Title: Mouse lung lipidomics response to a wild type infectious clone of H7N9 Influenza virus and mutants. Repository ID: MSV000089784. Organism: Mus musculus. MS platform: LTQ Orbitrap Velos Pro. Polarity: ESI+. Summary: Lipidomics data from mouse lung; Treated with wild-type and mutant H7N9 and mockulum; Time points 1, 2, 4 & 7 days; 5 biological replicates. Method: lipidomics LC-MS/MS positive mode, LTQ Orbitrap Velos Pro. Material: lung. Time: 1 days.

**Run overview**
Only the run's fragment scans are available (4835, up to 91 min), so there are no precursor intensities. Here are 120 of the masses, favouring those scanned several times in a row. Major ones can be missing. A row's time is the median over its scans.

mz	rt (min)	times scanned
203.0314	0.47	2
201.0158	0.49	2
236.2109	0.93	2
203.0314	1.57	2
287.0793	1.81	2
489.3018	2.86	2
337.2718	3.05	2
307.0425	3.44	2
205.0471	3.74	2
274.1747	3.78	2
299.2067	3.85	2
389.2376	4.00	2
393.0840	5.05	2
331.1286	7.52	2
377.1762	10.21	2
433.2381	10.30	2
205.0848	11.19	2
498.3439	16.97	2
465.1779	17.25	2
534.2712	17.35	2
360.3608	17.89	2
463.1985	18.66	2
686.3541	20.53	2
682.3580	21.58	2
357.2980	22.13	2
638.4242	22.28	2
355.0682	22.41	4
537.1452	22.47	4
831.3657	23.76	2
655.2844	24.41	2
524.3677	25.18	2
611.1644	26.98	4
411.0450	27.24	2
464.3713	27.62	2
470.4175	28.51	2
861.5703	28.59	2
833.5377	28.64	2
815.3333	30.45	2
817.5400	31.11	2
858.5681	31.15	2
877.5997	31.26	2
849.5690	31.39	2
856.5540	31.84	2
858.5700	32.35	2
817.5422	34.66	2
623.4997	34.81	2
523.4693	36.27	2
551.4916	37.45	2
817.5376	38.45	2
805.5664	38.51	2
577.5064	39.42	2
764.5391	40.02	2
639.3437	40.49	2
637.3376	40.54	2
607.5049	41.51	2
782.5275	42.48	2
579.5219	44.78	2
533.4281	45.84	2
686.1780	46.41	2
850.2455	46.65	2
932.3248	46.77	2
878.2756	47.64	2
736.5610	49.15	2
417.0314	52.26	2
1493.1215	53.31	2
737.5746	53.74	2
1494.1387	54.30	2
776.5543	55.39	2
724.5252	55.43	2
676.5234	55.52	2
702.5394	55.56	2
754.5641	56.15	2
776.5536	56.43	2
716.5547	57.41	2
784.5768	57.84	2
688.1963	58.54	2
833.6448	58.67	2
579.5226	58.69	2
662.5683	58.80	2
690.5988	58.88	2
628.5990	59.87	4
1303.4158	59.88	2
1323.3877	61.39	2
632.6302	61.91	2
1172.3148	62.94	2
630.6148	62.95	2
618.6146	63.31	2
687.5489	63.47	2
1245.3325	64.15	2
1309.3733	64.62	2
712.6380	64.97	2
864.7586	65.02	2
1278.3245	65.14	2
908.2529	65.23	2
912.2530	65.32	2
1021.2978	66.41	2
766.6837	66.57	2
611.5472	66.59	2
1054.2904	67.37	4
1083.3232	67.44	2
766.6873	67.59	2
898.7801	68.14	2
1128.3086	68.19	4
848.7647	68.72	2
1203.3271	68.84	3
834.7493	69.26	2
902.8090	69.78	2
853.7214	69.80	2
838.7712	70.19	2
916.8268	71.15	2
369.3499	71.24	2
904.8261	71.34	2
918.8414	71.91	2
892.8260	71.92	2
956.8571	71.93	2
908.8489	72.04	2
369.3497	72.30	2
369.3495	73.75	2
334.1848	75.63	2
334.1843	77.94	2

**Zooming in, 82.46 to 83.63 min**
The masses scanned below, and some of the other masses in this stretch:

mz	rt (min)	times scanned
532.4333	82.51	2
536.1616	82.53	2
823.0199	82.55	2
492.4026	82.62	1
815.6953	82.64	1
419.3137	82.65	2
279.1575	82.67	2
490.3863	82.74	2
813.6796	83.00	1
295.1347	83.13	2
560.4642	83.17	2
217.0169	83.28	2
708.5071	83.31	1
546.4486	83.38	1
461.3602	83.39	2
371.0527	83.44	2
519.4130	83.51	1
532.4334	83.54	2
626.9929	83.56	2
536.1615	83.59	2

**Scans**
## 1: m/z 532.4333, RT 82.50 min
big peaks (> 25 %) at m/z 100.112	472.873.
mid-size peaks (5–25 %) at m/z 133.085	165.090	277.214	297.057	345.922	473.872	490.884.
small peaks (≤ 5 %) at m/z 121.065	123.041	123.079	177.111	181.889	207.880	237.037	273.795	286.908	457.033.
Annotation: Small ions: 133.085 C6H13O3+, 100.112 C6H14N+. Tentative formulas, best first: C33H58NO4+, score 0.47. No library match.

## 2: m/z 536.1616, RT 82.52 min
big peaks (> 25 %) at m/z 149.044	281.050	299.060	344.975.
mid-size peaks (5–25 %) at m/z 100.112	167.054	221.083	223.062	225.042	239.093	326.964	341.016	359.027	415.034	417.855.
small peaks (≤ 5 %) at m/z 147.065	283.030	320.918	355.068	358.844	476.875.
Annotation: Small ions: 149.044 C5H9O5+, 100.112 C6H14N+. No formula scored well. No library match.

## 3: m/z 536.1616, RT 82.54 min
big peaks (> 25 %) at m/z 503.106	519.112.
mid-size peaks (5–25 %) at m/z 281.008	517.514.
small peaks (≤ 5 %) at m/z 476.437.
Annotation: Likely siloxane background ion. This scan alone may not settle the call.

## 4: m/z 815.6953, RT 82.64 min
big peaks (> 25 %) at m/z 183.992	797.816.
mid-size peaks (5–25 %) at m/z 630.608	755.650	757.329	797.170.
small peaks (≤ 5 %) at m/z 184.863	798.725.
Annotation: A weak lead: SM 42:1;O2, C47H95N2O6P, [M+H]+.
Peak assignments: 183.992 = C7H5O4P+•

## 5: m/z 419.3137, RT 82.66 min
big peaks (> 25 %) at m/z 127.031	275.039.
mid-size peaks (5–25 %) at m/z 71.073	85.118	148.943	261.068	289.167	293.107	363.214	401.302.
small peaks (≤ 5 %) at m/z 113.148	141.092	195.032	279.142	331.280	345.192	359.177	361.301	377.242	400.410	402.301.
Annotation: Best ion formula, uncertain: C26H43O4+. This scan alone may not settle the call. Much of the strong signal is not assigned to this ion.

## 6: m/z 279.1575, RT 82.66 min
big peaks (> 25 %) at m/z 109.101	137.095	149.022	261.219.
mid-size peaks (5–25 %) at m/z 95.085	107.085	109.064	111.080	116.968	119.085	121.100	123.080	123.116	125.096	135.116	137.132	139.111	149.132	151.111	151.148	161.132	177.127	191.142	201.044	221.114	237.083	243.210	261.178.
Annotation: Likely formula C16H22O4 ([M+H]+, ion C16H23O4+). Likely class: Benzene and substituted derivatives.
Peak assignments: 95.085 = C7H11+ | 107.085 = C8H11+ | 109.064 = C7H9O+ | 109.101 = C8H13+ | 111.080 = C7H11O+ | 119.085 = C9H11+ | 121.100 = C9H13+ | 123.080 = C8H11O+ | 123.116 = C9H15+ | 125.096 = C8H13O+ | 135.116 = C10H15+ | 137.095 = C9H13O+ | 137.132 = C10H17+ | 139.111 = C9H15O+ | 149.022 = C8H5O3+ | 149.132 = C11H17+ | 151.111 = C10H15O+ | 151.148 = C11H19+ | 161.132 = C12H17+ | 177.127 = C12H17O+ | 191.142 = C13H19O+ (C3H4O3 lost)

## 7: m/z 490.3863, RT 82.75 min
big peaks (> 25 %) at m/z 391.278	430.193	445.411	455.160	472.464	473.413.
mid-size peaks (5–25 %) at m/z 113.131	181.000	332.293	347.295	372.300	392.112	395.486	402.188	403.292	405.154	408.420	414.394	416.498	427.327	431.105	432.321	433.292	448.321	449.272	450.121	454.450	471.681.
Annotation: Best ion formula, uncertain: C30H52NO4+. Much of the strong signal is not assigned to this ion.

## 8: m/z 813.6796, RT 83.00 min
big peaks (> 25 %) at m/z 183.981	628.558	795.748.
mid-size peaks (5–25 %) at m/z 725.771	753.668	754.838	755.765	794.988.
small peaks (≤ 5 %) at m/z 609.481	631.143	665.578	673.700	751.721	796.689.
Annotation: Best ion formula, uncertain: C47H94N2O6P+. This scan alone may not settle the call.

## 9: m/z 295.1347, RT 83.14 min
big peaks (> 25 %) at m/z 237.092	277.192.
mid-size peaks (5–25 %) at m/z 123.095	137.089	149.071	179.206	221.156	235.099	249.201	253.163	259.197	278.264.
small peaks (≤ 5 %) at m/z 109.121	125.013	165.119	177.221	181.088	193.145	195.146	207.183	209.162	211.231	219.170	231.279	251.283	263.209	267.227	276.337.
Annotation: Likely siloxane background ion. This scan alone may not settle the call.

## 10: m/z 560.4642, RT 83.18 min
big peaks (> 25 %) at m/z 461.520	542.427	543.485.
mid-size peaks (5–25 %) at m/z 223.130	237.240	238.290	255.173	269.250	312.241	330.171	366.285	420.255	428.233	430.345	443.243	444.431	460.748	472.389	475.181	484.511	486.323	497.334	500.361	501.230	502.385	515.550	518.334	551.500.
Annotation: Best ion formula, uncertain: C35H62NO4+. This scan alone may not settle the call. Much of the strong signal is not assigned to this ion.

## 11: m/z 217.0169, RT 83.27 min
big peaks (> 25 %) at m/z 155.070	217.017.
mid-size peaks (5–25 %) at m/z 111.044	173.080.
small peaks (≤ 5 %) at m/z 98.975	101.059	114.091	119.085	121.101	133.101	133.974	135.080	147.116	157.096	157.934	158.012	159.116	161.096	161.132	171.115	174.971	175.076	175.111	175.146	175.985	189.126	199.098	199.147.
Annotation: Small ions: 111.044 C6H7O2+. No formula scored well. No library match.

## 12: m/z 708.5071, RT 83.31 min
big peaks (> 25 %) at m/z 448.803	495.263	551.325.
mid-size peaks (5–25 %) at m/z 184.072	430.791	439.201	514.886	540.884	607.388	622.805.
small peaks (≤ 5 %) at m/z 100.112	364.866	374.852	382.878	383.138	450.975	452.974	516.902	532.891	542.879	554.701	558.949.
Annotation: Tentative formulas, best first: C44H71NO4P+, score 0.14. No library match.

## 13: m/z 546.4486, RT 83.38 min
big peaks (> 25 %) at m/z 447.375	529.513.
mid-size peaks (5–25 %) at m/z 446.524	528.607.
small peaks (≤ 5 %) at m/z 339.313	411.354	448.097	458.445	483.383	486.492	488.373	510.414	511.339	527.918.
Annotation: Best ion formula, uncertain: C34H60NO4+. This scan alone may not settle the call. Much of the strong signal is not assigned to this ion.

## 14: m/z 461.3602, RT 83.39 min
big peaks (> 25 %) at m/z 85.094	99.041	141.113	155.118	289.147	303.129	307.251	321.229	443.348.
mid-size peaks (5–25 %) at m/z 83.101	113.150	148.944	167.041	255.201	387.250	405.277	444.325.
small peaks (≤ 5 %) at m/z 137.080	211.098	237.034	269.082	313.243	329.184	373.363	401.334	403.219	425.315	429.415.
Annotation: The ion is C29H49O4+. This scan alone may not settle the call. Much of the strong signal is not assigned to this ion.

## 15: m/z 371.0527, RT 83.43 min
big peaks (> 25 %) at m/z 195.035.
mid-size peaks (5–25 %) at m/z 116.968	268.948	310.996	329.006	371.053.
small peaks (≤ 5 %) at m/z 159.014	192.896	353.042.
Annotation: Likely metal adduct ion.

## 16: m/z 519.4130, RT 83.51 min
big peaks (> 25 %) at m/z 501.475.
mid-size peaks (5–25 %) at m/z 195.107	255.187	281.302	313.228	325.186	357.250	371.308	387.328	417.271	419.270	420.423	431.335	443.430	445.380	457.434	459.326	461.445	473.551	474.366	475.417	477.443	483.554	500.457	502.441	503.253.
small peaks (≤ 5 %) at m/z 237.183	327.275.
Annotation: Best ion formula, uncertain: C31H55N2O4+. This scan alone may not settle the call. Much of the strong signal is not assigned to this ion.

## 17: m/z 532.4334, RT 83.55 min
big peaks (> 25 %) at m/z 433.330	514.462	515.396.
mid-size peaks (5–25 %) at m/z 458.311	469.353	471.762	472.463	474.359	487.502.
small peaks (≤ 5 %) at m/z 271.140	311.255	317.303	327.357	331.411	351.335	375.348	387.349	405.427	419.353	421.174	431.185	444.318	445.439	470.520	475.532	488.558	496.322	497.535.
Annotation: Best ion formula, uncertain: C33H58NO4+. This scan alone may not settle the call.

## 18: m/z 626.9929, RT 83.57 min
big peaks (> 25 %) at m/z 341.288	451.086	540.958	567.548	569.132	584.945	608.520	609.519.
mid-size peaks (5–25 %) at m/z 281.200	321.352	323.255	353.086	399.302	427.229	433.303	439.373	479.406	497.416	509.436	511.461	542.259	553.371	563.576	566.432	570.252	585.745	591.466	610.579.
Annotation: Likely inorganic or metal-containing ion. This scan alone may not settle the call.

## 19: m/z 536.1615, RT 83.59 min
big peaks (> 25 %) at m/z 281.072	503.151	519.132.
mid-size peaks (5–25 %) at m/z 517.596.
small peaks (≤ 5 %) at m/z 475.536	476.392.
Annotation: Likely siloxane background ion. This scan alone may not settle the call.

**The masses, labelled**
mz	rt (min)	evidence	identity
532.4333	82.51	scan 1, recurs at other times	unlabelled (perhaps background, or a peak's tail)
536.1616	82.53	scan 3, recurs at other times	probably a siloxane background ion (perhaps background, or a peak's tail)
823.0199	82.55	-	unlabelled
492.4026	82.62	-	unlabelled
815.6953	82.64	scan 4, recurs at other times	tentatively SM 42:1;O2, C47H95N2O6P [M+H]+ (perhaps background, or a peak's tail)
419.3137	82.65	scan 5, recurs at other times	tentatively C26H43O4+ (the spectrum may be mixed) (perhaps background, or a peak's tail)
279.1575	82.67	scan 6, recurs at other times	probably C16H22O4 [M+H]+ (perhaps background, or a peak's tail)
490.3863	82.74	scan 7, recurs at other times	tentatively C30H52NO4+ (the spectrum may be mixed) (perhaps background, or a peak's tail)
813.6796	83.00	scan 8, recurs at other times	tentatively C47H94N2O6P+ (perhaps background, or a peak's tail)
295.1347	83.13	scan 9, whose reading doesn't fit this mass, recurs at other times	unlabelled (perhaps background, or a peak's tail)
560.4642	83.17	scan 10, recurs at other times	tentatively C35H62NO4+ (the spectrum may be mixed) (perhaps background, or a peak's tail)
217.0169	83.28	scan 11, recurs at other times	unlabelled (perhaps background, or a peak's tail)
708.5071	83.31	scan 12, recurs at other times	unlabelled (perhaps background, or a peak's tail)
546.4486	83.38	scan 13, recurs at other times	tentatively C34H60NO4+ (the spectrum may be mixed) (perhaps background, or a peak's tail)
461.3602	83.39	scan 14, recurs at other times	probably C29H49O4+ (the spectrum may be mixed) (perhaps background, or a peak's tail)
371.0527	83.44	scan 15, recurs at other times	probably a metal adduct ion (perhaps background, or a peak's tail)
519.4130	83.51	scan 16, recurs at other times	tentatively C31H55N2O4+ (the spectrum may be mixed) (perhaps background, or a peak's tail)
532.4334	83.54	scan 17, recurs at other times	tentatively C33H58NO4+ (perhaps background, or a peak's tail)
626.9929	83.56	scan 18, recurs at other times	probably an inorganic or metal-containing ion (perhaps background, or a peak's tail)
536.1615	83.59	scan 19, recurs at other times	probably a siloxane background ion (perhaps background, or a peak's tail)